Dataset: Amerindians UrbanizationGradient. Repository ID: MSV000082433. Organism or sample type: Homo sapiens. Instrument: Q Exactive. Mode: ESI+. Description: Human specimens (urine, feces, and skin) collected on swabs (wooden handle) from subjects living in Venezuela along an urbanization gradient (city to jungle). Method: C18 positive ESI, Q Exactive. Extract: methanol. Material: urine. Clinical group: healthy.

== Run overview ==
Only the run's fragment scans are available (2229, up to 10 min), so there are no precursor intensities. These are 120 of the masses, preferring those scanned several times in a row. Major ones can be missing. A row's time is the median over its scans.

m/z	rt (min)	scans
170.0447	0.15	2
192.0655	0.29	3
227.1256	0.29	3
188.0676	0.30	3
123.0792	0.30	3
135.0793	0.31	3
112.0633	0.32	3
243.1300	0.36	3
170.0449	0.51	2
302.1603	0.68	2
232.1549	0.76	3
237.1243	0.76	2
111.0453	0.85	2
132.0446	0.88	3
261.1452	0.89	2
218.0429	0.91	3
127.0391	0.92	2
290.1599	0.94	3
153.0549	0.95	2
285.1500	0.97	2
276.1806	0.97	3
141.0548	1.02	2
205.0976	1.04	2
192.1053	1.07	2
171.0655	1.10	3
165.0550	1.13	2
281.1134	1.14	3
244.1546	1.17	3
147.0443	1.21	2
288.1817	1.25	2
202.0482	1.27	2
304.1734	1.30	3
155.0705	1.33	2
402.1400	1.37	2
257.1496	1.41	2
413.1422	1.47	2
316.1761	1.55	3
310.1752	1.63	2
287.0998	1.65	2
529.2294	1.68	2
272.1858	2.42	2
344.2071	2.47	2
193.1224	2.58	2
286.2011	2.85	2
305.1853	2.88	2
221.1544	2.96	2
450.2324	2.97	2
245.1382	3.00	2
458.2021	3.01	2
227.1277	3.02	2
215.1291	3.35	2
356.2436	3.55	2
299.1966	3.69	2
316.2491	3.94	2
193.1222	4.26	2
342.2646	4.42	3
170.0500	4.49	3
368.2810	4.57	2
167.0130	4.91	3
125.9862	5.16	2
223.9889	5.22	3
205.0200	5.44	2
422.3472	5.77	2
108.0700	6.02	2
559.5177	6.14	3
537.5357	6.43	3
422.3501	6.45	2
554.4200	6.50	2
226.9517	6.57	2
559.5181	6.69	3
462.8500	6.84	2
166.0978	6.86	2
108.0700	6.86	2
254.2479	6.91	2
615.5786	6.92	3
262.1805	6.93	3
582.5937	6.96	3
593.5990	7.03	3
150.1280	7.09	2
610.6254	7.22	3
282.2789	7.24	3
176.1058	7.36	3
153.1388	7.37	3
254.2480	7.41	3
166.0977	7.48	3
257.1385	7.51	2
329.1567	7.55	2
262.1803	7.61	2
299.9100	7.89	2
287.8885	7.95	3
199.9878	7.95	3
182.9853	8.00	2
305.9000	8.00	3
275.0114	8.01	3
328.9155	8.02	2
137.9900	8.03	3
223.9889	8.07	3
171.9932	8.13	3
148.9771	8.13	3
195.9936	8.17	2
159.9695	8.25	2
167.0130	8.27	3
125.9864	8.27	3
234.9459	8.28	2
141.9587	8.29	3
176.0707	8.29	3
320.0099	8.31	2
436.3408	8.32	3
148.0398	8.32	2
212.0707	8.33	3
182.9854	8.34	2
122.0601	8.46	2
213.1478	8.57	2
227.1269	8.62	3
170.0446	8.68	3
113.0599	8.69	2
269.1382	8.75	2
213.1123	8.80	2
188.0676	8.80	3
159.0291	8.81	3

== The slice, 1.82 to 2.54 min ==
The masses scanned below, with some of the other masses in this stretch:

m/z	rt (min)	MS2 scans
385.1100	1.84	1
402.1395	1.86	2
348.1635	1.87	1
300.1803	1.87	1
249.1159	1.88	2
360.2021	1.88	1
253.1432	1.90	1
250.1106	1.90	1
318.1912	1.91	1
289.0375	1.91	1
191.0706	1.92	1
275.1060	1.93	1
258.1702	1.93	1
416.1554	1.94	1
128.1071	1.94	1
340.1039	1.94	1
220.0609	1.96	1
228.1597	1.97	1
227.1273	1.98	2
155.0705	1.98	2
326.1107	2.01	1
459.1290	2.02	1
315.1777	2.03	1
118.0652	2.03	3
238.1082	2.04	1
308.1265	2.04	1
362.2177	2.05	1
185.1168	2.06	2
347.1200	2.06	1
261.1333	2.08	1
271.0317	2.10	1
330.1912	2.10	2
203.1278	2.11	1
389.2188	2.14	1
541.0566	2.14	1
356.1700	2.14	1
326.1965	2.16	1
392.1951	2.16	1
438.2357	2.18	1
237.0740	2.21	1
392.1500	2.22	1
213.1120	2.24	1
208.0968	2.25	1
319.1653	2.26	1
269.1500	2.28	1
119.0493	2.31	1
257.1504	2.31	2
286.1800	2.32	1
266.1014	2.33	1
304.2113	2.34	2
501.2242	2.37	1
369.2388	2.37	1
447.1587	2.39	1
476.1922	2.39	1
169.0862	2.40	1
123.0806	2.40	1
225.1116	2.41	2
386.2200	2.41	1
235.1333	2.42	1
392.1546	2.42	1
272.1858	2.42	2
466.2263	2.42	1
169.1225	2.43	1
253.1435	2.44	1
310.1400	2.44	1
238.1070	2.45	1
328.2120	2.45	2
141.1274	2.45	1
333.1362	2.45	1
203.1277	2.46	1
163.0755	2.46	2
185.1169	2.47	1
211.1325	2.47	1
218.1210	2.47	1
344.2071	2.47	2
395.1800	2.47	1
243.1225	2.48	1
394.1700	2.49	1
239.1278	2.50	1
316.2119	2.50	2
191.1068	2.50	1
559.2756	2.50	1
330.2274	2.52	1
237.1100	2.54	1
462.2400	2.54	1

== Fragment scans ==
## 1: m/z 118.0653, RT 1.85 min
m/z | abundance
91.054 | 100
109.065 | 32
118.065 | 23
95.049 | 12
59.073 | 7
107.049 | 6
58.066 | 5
The ion is C8H8N+. Confidence 1.00.
Assigned peaks:
m/z 91.054 C7H7+ (loss of HCN)
m/z 118.065 precursor

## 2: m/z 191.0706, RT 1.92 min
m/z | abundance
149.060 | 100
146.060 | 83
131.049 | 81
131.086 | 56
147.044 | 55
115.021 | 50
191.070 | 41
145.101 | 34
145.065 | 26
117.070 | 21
The ion is C11H11O3+. Confidence 1.00.
Candidates for C11H12O4 [M+H-H2O]+, with the chance of each:
5-(3,4-Dihydroxybenzyl)-4,5-dihydrofuran-2(3H)-one, O=C1CCC(Cc2ccc(O)c(O)c2)O1 20%
3-phenylpentanedioic acid, O=C(O)CC(CC(=O)O)c1ccccc1 5%
not listed 75%
Assigned peaks:
m/z 117.070 C9H9+ (loss of C2H2O3)
m/z 131.049 C9H7O+ (loss of C2H4O2)
m/z 145.065 C10H9O+ (loss of CH2O2)
m/z 147.044 C9H7O2+ (loss of C2H4O)
m/z 149.060 C9H9O2+ (loss of C2H2O)
m/z 191.070 precursor

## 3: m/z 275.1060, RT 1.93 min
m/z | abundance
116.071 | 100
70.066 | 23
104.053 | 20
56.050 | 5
Likely formula C11H18N2O4S ([M+H]+, ion C11H19N2O4S+). Confidence 1.00. Class: Carboxylic acids and derivatives.
Candidates for C11H18N2O4S [M+H]+, with the chance of each:
CSCCC(NC=O)C(=O)N1CCCC1C(=O)O (in silico) 23%
not listed 77%
Assigned peaks:
m/z 56.050 C3H6N+
m/z 70.066 C4H8N+
m/z 104.053 C4H10NS+ (loss of C7H9NO4)
m/z 116.071 C5H10NO2+ (loss of C6H9NO2S)

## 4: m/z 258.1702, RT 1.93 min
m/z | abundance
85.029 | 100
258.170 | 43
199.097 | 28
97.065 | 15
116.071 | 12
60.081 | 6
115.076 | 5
[M+H]+ of CAR 6:1, C13H23NO4 (rule-based lipid annotation). The chain is known only by its carbons and double bonds.
Assigned peaks:
m/z 60.081 C3H10N+ (loss of C10H14O4)
m/z 85.029 C4H5O2+ (loss of C9H19NO2)
m/z 97.065 C6H9O+ (loss of C7H15NO3)
m/z 115.076 C6H11O2+ (loss of C7H13NO2)
m/z 116.071 C5H10NO2+ (loss of C8H14O2)
m/z 199.097 C10H15O4+ (loss of C3H9N)
m/z 258.170 precursor

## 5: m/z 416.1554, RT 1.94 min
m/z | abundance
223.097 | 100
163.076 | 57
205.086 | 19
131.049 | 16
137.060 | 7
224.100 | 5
Likely formula C18H22O10 ([M+NH4]+, ion C18H26NO10+). Confidence 0.99. Class: Organooxygen compounds.
Candidates for C18H22O10 [M+NH4]+, with the chance of each:
COc1cc(CC2CCC(=O)O2)ccc1OC1OC(C(=O)O)C(O)C(O)C1O 25%
COc1ccc(CC2CCC(=O)O2)cc1OC1OC(C(=O)O)C(O)C(O)C1O 7%
not listed 68%
Assigned peaks:
m/z 131.049 C9H7O+
m/z 137.060 C8H9O2+
m/z 163.076 C10H11O2+
m/z 205.086 C12H13O3+
m/z 223.097 C12H15O4+ (loss of C6H11NO6)

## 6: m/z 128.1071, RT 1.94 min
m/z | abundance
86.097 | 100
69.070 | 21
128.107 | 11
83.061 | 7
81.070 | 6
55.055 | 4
The ion is C7H14NO+. Confidence 1.00.
Candidates, with the chance of each:
3-Amino-5-methylhexanoic acid, CC(C)CC(N)CC(=O)O as [M+H-H2O]+ 24%
4-butylazetidin-2-one, CCCCC1CC(=O)N1 as [M+H]+ 5%
3-Amino-4-methylhexanoic acid, CCC(C)C(N)CC(=O)O as [M+H-H2O]+ 4%
4-(2-methylpropyl)azetidin-2-one, CC(C)CC1CC(=O)N1 as [M+H]+ 3%
not listed 64%
Assigned peaks:
m/z 55.055 C4H7+ (loss of C3H7NO)
m/z 69.070 C5H9+ (loss of C2H5NO)
m/z 81.070 C6H9+ (loss of CH5NO)
m/z 86.097 C5H12N+ (loss of C2H2O)
m/z 128.107 precursor

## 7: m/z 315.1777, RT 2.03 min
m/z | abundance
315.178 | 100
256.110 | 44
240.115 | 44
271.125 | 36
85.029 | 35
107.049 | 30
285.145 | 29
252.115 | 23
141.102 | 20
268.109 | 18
Fragments with one fitting formula: 85.029 C4H5O2+. No confident formula. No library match.

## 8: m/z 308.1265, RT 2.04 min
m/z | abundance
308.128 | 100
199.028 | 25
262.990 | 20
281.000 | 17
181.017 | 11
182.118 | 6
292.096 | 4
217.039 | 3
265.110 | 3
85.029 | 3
Fragments with one fitting formula: 85.029 C4H5O2+. No confident formula. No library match.

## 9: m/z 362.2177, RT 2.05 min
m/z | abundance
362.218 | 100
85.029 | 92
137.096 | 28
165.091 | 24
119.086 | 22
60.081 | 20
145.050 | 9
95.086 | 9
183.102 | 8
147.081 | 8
Lipid CAR 10:1;O3 (C17H31NO7, [M+H]+); chains and positions are not fixed. Confidence 0.93.
Assigned peaks:
m/z 60.081 C3H10N+
m/z 85.029 C4H5O2+
m/z 95.086 C7H11+
m/z 119.086 C9H11+
m/z 137.096 C9H13O+
m/z 145.050 C6H9O4+
m/z 147.081 C10H11O+
m/z 165.091 C10H13O2+
m/z 183.102 C10H15O3+ (loss of C7H17NO4)
m/z 362.218 precursor

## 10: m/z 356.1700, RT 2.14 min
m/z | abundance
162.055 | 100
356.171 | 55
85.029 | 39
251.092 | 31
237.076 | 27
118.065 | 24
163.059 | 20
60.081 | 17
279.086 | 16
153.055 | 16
Ion formula probably C17H26NO7+. A better scan would help confirm this. Confidence 0.81.
Candidates for C17H25NO7 [M+H]+, with the chance of each:
C[N+](C)(C)CC(CC(=O)[O-])OC(=O)CCCCc1ccc(C(=O)O)o1 (in silico) 14%
not listed 86%
Assigned peaks:
m/z 60.081 C3H10N+
m/z 85.029 C4H5O2+
m/z 118.065 C8H8N+
m/z 153.055 C8H9O3+
m/z 162.055 C9H8NO2+ (loss of C8H18O5)
m/z 237.076 C12H13O5+ (loss of C5H13NO2)
m/z 251.092 C13H15O5+ (loss of C4H11NO2)
m/z 279.086 C14H15O6+
m/z 356.171 precursor

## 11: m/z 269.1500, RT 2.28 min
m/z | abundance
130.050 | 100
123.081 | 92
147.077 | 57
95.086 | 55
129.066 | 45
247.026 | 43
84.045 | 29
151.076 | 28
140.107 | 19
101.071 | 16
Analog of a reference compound (CC=CC=CC(=O)NC(CCC(N)=O)C(=O)O); mass difference +28.0313, +C2H4. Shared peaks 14, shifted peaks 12. So [M+H]+ of C13H20N2O4. The scaffold is a hypothesis.
Assigned peaks:
m/z 84.045 C4H6NO+ (loss of C9H15NO3)
m/z 95.086 C7H11+ (loss of C6H10N2O4)
m/z 101.071 C4H9N2O+ (loss of C9H12O3)
m/z 123.081 C8H11O+ (loss of C5H10N2O3)
m/z 129.066 C5H9N2O2+ (loss of C8H12O2)
m/z 130.050 C5H8NO3+ (loss of C8H13NO)
m/z 140.107 C8H14NO+ (loss of C5H7NO3)
m/z 147.077 C5H11N2O3+ (loss of C8H10O)
m/z 151.076 C9H11O2+ (loss of C4H10N2O2)

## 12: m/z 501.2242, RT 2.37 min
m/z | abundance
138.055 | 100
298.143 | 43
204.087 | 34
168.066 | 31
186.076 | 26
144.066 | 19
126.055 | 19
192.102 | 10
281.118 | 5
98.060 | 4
Ion formula probably C26H33N2O8+. Confidence 0.79.
Assigned peaks:
m/z 98.060 C5H8NO+
m/z 126.055 C6H8NO2+
m/z 138.055 C7H8NO2+
m/z 144.066 C6H10NO3+
m/z 168.066 C8H10NO3+
m/z 186.076 C8H12NO4+
m/z 192.102 C11H14NO2+
m/z 204.087 C8H14NO5+
m/z 281.118 C18H17O3+
m/z 298.143 C18H20NO3+

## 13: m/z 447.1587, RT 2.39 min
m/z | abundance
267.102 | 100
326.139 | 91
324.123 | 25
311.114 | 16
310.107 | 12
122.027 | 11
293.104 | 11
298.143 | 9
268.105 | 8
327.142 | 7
Candidate ion formulas, none certain: C22H27N2O6S+, score 0.33. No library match.

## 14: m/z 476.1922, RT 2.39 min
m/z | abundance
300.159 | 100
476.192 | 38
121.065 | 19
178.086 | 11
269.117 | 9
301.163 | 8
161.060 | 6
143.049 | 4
Ion formula probably C24H30NO9+. Confidence 0.51.
Candidates for C24H29NO9 [M+H]+, with the chance of each:
COc1ccc2c3c1OC1C(OC(=O)OCC4OC(O)C(O)C4O)=CCC4C(C2)N(C)CCC314 27%
not listed 73%
Assigned peaks:
m/z 121.065 C8H9O+
m/z 143.049 C10H7O+
m/z 161.060 C10H9O2+
m/z 178.086 C10H12NO2+
m/z 269.117 C17H17O3+
m/z 300.159 C18H22NO3+ (loss of C6H8O6)
m/z 476.192 precursor

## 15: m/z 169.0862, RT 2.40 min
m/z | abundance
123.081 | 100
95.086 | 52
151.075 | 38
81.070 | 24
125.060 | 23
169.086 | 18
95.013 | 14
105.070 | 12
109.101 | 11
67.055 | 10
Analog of Terrein (CCCC1CC(=O)C(=O)C1=O); mass difference +14.0157, +CH2. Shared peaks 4, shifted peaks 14. That gives C9H12O3 ([M+H]+). The formula is firmer than the structure.
Assigned peaks:
m/z 67.055 C5H7+ (loss of C4H6O3)
m/z 81.070 C6H9+ (loss of C3H4O3)
m/z 95.086 C7H11+ (loss of C2H2O3)
m/z 105.070 C8H9+ (loss of CH2O2 + H2O)
m/z 123.081 C8H11O+ (loss of CH2O2)
m/z 125.060 C7H9O2+ (loss of C2H4O)
m/z 151.075 C9H11O2+ (loss of H2O)
m/z 169.086 precursor

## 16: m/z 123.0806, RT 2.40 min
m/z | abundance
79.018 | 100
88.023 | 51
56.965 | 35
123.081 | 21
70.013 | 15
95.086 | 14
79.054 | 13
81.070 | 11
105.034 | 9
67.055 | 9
Likely formula C8H10O ([M+H]+, ion C8H11O+). Confidence 0.97.
Assigned peaks:
m/z 67.055 C5H7+ (loss of C3H4O)
m/z 79.018 C5H3O+ (loss of C3H8)
m/z 79.054 C6H7+ (loss of C2H4O)
m/z 81.070 C6H9+ (loss of C2H2O)
m/z 95.086 C7H11+ (loss of CO)
m/z 123.081 precursor

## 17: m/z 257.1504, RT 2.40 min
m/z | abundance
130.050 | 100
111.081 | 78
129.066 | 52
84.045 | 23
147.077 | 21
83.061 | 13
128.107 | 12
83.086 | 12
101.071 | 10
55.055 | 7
Likely formula C12H20N2O4 ([M+H]+, ion C12H21N2O4+). Confidence 0.74. Class: Carboxylic acids and derivatives.
Candidates for C12H20N2O4 [M+H]+, with the chance of each:
N(2)-[(2E)-3-methylhex-2-enoyl]-glutamine, CCCC(C)=CC(=O)NC(CCC(N)=O)C(=O)O 17%
5-amino-2-(hept-2-enoylamino)-5-oxopentanoic acid, CCCCC=CC(=O)NC(CCC(N)=O)C(=O)O (in silico) 6%
not listed 77%
Assigned peaks:
m/z 55.055 C4H7+
m/z 83.061 C4H7N2+ (loss of C8H14O4)
m/z 83.086 C6H11+ (loss of C6H10N2O4)
m/z 84.045 C4H6NO+ (loss of C8H15NO3)
m/z 101.071 C4H9N2O+ (loss of C8H12O3)
m/z 111.081 C7H11O+ (loss of C5H10N2O3)
m/z 128.107 C7H14NO+ (loss of C5H7NO3)
m/z 129.066 C5H9N2O2+ (loss of C7H12O2)
m/z 130.050 C5H8NO3+ (loss of C7H13NO)
m/z 147.077 C5H11N2O3+ (loss of C7H10O)

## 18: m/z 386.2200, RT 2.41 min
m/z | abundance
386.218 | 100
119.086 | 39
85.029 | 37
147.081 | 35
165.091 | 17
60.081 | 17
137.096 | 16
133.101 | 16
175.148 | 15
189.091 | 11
Likely formula C19H31NO7 ([M+H]+, ion C19H32NO7+). Confidence 0.91. Class: Fatty Acyls.
Assigned peaks:
m/z 60.081 C3H10N+
m/z 85.029 C4H5O2+
m/z 119.086 C9H11+
m/z 133.101 C10H13+
m/z 137.096 C9H13O+
m/z 147.081 C10H11O+
m/z 165.091 C10H13O2+
m/z 175.148 C13H19+
m/z 189.091 C12H13O2+
m/z 386.218 precursor

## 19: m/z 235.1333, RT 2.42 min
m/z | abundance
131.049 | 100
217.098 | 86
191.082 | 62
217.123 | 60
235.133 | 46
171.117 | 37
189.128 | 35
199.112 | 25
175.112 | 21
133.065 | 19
The ion is C14H19O3+. Confidence 1.00.
Assigned peaks:
m/z 131.049 C9H7O+ (loss of C5H12O2)
m/z 133.065 C9H9O+ (loss of C5H10O2)
m/z 171.117 C13H15+ (loss of CH2O2 + H2O)
m/z 175.112 C12H15O+ (loss of C2H4O2)
m/z 189.128 C13H17O+ (loss of CH2O2)
m/z 199.112 C14H15O+ (loss of 2 H2O)
m/z 217.123 C14H17O2+ (loss of H2O)
m/z 235.133 precursor

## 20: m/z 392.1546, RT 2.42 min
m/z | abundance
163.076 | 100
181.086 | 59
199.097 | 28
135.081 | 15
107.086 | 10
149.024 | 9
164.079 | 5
Likely formula C16H22O10 ([M+NH4]+, ion C16H26NO10+). Confidence 0.99.
Candidates for C16H22O10 [M+NH4]+, with the chance of each:
CC(=CC1C(C(=O)OC2OC(C(=O)O)C(O)C(O)C2O)C1(C)C)C(=O)O 13%
not listed 87%
Assigned peaks:
m/z 107.086 C8H11+
m/z 135.081 C9H11O+
m/z 149.024 C8H5O3+
m/z 163.076 C10H11O2+
m/z 181.086 C10H13O3+
m/z 199.097 C10H15O4+ (loss of C6H11NO6)

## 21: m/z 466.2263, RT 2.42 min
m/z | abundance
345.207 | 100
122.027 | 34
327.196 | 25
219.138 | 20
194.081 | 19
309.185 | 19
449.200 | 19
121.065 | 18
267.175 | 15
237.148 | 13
Likely formula C24H35NO6S ([M+H]+, ion C24H36NO6S+). Confidence 0.91. Class: Steroids and steroid derivatives.
Assigned peaks:
m/z 121.065 C8H9O+
m/z 122.027 C3H8NO2S+
m/z 194.081 C10H12NO3+
m/z 219.138 C14H19O2+
m/z 237.148 C14H21O3+
m/z 267.175 C19H23O+ (loss of C5H13NO5S)
m/z 309.185 C21H25O2+
m/z 327.196 C21H27O3+ (loss of C3H9NO3S)
m/z 345.207 C21H29O4+ (loss of C3H7NO2S)
m/z 449.200 C24H33O6S+ (loss of NH3)

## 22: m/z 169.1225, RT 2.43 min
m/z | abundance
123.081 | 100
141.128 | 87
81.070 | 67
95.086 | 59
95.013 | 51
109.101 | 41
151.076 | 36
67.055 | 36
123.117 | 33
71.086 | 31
The ion is C10H17O2+. Confidence 1.00.
Assigned peaks:
m/z 67.055 C5H7+ (loss of C5H10O2)
m/z 71.086 C5H11+ (loss of C5H6O2)
m/z 81.070 C6H9+ (loss of C4H8O2)
m/z 95.086 C7H11+ (loss of C3H6O2)
m/z 109.101 C8H13+ (loss of C2H4O2)
m/z 123.081 C8H11O+ (loss of C2H6O)
m/z 123.117 C9H15+ (loss of CH2O2)
m/z 141.128 C9H17O+ (loss of CO)

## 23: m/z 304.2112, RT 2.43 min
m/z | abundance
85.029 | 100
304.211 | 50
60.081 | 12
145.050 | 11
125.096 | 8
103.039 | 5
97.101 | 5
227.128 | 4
Fragments are those of a acylcarnitine. Mass fits CAR 8:0;O, C15H29NO5, as [M+H]+. Only the carbons, unsaturation and extra oxygens of the chain are known.
Assigned peaks:
m/z 60.081 C3H10N+
m/z 85.029 C4H5O2+
m/z 97.101 C7H13+
m/z 103.039 C4H7O3+
m/z 125.096 C8H13O+ (loss of C7H17NO4)
m/z 145.050 C6H9O4+ (loss of C9H21NO)
m/z 227.128 C12H19O4+
m/z 304.211 precursor

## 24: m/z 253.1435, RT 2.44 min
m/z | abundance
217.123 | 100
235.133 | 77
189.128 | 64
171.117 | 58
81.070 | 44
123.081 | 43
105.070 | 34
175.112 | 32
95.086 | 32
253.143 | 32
Level 4: C14H21O4+.
Assigned peaks:
m/z 81.070 C6H9+ (loss of C8H12O4)
m/z 95.086 C7H11+ (loss of C7H10O4)
m/z 105.070 C8H9+ (loss of C6H12O4)
m/z 123.081 C8H11O+ (loss of C6H10O3)
m/z 171.117 C13H15+
m/z 175.112 C12H15O+ (loss of C2H6O3)
m/z 189.128 C13H17O+ (loss of CH2O2 + H2O)
m/z 217.123 C14H17O2+ (loss of 2 H2O)
m/z 235.133 C14H19O3+ (loss of H2O)
m/z 253.143 precursor

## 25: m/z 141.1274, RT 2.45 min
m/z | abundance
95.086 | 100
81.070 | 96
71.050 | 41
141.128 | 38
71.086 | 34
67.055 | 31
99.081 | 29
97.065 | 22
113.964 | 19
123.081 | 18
The ion is C9H17O+. Confidence 1.00.
Assigned peaks:
m/z 67.055 C5H7+ (loss of C4H10O)
m/z 71.050 C4H7O+ (loss of C5H10)
m/z 71.086 C5H11+ (loss of C4H6O)
m/z 81.070 C6H9+ (loss of C3H8O)
m/z 95.086 C7H11+ (loss of C2H6O)
m/z 97.065 C6H9O+ (loss of C3H8)
m/z 99.081 C6H11O+ (loss of C3H6)
m/z 141.128 precursor

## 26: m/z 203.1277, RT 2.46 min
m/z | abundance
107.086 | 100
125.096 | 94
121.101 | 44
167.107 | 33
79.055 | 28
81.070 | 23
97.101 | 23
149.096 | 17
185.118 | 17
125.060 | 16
Likely formula C10H18O4 ([M+H]+, ion C10H19O4+). Confidence 0.95.
Assigned peaks:
m/z 79.055 C6H7+
m/z 81.070 C6H9+ (loss of C4H10O4)
m/z 97.101 C7H13+ (loss of C3H6O4)
m/z 107.086 C8H11+
m/z 121.101 C9H13+
m/z 125.060 C7H9O2+
m/z 125.096 C8H13O+ (loss of C2H6O3)
m/z 149.096 C10H13O+ (loss of 3 H2O)
m/z 167.107 C10H15O2+ (loss of 2 H2O)
m/z 185.118 C10H17O3+ (loss of H2O)

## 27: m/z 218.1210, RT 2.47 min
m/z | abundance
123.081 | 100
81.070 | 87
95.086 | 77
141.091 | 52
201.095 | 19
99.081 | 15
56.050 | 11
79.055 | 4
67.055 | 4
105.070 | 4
Ion formula probably C10H20NO2S+. Confidence 0.68.
Assigned peaks:
m/z 56.050 C3H6N+ (loss of C7H14O2S)
m/z 67.055 C5H7+ (loss of C5H13NO2S)
m/z 79.055 C6H7+
m/z 81.070 C6H9+ (loss of C4H11NO2S)
m/z 95.086 C7H11+ (loss of C3H9NO2S)
m/z 99.081 C6H11O+ (loss of C4H9NOS)
m/z 105.070 C8H9+
m/z 123.081 C8H11O+
m/z 141.091 C8H13O2+ (loss of C2H7NS)
m/z 201.095 C10H17O2S+ (loss of NH3)

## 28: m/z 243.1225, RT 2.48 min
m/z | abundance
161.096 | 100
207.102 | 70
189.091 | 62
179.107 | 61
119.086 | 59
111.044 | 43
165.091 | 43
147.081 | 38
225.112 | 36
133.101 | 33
The ion is C12H19O5+. Confidence 1.00.
Assigned peaks:
m/z 111.044 C6H7O2+ (loss of C6H12O3)
m/z 119.086 C9H11+ (loss of C3H8O5)
m/z 133.101 C10H13+ (loss of C2H6O5)
m/z 147.081 C10H11O+
m/z 161.096 C11H13O+
m/z 165.091 C10H13O2+ (loss of C2H6O3)
m/z 179.107 C11H15O2+ (loss of CH2O2 + H2O)
m/z 189.091 C12H13O2+ (loss of 3 H2O)
m/z 207.102 C12H15O3+ (loss of 2 H2O)
m/z 225.112 C12H17O4+ (loss of H2O)

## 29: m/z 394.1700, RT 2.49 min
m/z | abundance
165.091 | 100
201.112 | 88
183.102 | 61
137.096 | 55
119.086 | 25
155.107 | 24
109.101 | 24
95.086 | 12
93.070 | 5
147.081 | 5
Likely formula C16H24O10 ([M+NH4]+, ion C16H28NO10+). Confidence 0.98.
Assigned peaks:
m/z 93.070 C7H9+
m/z 95.086 C7H11+
m/z 109.101 C8H13+
m/z 119.086 C9H11+
m/z 137.096 C9H13O+
m/z 147.081 C10H11O+
m/z 155.107 C9H15O2+
m/z 165.091 C10H13O2+
m/z 183.102 C10H15O3+
m/z 201.112 C10H17O4+ (loss of C6H11NO6)

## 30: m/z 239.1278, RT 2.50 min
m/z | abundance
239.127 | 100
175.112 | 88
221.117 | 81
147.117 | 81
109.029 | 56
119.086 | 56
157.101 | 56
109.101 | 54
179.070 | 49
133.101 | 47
The ion is best explained as C13H19O4+.
Assigned peaks:
m/z 109.029 C6H5O2+ (loss of C7H14O2)
m/z 109.101 C8H13+ (loss of C5H6O4)
m/z 119.086 C9H11+ (loss of C4H8O4)
m/z 133.101 C10H13+ (loss of C3H6O4)
m/z 147.117 C11H15+ (loss of C2H4O4)
m/z 157.101 C12H13+
m/z 175.112 C12H15O+ (loss of CH2O2 + H2O)
m/z 179.070 C10H11O3+ (loss of C3H8O)
m/z 221.117 C13H17O3+ (loss of H2O)
m/z 239.127 precursor

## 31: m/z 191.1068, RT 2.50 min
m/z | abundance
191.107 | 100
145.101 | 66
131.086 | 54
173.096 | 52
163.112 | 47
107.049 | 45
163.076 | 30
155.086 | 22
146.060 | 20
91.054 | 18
The ion is C12H15O2+. Confidence 1.00.
Assigned peaks:
m/z 91.054 C7H7+ (loss of C5H8O2)
m/z 107.049 C7H7O+ (loss of C5H8O)
m/z 131.086 C10H11+ (loss of C2H4O2)
m/z 145.101 C11H13+ (loss of CH2O2)
m/z 155.086 C12H11+ (loss of 2 H2O)
m/z 163.076 C10H11O2+ (loss of C2H4)
m/z 163.112 C11H15O+ (loss of CO)
m/z 173.096 C12H13O+ (loss of H2O)
m/z 191.107 precursor

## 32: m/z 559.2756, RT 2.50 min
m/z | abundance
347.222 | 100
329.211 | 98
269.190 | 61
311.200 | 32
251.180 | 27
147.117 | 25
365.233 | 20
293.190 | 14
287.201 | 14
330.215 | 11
Likely formula C27H42O12 ([M+H]+, ion C27H43O12+). Confidence 0.95. Class: Steroids and steroid derivatives.
Assigned peaks:
m/z 147.117 C11H15+
m/z 251.180 C19H23+
m/z 269.190 C19H25O+
m/z 287.201 C19H27O2+
m/z 293.190 C21H25O+
m/z 329.211 C21H29O3+
m/z 347.222 C21H31O4+
m/z 365.233 C21H33O5+ (loss of C6H10O7)

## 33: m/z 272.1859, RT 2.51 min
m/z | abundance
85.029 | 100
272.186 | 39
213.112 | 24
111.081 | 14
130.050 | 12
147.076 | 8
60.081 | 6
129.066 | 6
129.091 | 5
Fragments are those of a acylcarnitine. Mass fits CAR 7:1, C14H25NO4, as [M+H]+.
Assigned peaks:
m/z 60.081 C3H10N+
m/z 85.029 C4H5O2+ (loss of C10H21NO2)
m/z 111.081 C7H11O+ (loss of C7H15NO3)
m/z 129.091 C7H13O2+ (loss of C7H13NO2)
m/z 130.050 C5H8NO3+ (loss of C9H18O)
m/z 213.112 C11H17O4+ (loss of C3H9N)
m/z 272.186 precursor

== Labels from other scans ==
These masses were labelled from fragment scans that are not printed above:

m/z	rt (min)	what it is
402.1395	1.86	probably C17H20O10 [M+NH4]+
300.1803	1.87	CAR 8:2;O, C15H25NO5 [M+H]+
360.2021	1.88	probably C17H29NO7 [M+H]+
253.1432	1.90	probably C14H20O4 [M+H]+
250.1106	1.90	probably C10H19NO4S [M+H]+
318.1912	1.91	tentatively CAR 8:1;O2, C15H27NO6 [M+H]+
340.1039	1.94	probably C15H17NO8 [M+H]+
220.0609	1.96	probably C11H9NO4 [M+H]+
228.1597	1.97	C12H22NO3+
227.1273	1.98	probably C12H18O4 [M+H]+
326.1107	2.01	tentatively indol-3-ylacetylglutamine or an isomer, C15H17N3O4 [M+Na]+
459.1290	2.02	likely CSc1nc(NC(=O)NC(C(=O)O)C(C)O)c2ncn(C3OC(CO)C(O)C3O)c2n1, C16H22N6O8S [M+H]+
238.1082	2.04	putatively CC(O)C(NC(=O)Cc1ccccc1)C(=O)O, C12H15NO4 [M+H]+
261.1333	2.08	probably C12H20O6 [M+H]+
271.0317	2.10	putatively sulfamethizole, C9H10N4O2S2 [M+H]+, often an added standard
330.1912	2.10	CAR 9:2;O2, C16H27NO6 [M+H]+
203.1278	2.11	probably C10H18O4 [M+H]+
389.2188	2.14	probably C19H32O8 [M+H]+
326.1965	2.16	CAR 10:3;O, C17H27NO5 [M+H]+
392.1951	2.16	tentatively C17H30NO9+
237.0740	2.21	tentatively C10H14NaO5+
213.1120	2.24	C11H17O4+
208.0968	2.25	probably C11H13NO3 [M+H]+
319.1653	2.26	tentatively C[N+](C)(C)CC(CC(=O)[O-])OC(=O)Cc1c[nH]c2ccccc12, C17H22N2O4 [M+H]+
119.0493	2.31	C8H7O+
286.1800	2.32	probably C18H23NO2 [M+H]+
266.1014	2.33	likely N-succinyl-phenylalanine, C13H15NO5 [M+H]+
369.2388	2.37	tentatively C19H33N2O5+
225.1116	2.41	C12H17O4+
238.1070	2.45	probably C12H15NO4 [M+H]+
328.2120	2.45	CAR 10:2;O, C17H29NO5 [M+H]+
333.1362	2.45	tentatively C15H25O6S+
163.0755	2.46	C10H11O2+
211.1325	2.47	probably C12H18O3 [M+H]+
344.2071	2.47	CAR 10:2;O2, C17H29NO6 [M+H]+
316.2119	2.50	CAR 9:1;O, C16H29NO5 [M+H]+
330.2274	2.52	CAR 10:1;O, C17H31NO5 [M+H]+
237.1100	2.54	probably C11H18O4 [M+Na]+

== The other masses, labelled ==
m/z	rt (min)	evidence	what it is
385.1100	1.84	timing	probably [M+H]+ of the molecule that gives 402.1395 (C17H20O10)
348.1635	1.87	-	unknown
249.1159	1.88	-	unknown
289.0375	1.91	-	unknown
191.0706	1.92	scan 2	C11H11O3+
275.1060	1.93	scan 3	probably C11H18N2O4S [M+H]+
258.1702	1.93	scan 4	CAR 6:1, C13H23NO4 [M+H]+
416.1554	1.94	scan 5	probably C18H22O10 [M+NH4]+
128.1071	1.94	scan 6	C7H14NO+
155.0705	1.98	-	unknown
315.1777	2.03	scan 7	unknown
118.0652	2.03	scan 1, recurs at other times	C8H8N+ (perhaps background, or a peak's tail)
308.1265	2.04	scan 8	unknown
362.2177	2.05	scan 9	CAR 10:1;O3, C17H31NO7 [M+H]+
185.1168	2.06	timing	probably [M+H-H2O]+ of the molecule that gives 203.1278 (C10H18O4)
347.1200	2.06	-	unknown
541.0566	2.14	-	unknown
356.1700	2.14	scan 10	tentatively C17H26NO7+
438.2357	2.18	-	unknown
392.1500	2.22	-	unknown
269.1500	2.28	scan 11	probably C13H20N2O4 [M+H]+
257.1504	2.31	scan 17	probably C12H20N2O4 [M+H]+
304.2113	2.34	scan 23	CAR 8:0;O, C15H29NO5 [M+H]+
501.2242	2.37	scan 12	tentatively C26H33N2O8+
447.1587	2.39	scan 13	unknown
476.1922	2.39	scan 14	tentatively C24H30NO9+
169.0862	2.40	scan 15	probably C9H12O3 [M+H]+
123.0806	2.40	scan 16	probably C8H10O [M+H]+
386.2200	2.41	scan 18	probably C19H31NO7 [M+H]+
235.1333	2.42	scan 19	C14H19O3+
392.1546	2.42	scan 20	probably C16H22O10 [M+NH4]+
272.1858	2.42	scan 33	CAR 7:1, C14H25NO4 [M+H]+
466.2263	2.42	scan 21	probably C24H35NO6S [M+H]+
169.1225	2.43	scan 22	C10H17O2+
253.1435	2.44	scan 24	C14H21O4+
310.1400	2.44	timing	probably [M+K]+ of the molecule that gives 272.1858 (CAR 7:1)
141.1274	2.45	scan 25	C9H17O+
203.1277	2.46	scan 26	probably C10H18O4 [M+H]+
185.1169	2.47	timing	probably [M+H-H2O]+ of the molecule that gives 203.1277 (C10H18O4)
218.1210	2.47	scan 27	tentatively C10H20NO2S+
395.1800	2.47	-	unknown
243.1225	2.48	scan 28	C12H19O5+
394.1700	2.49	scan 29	probably C16H24O10 [M+NH4]+
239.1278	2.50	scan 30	C13H19O4+
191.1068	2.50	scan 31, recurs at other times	C12H15O2+ (perhaps background, or a peak's tail)
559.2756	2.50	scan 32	probably C27H42O12 [M+H]+
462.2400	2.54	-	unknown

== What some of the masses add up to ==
- At 1.86 min, 2 masses probably come from one molecule, C17H20O10: 402.1395 [M+NH4]+ and 385.1100 [M+H]+.
- At 2.11 min, 2 masses probably come from one molecule, C10H18O4: 203.1278 [M+H]+ and 185.1168 [M+H-H2O]+.
- At 2.42 min, 2 masses probably come from one molecule, CAR 7:1 (C14H25NO4): 272.1858 [M+H]+ and 310.1400 [M+K]+.
- At 2.46 min, 2 masses probably come from one molecule, C10H18O4: 203.1277 [M+H]+ and 185.1169 [M+H-H2O]+.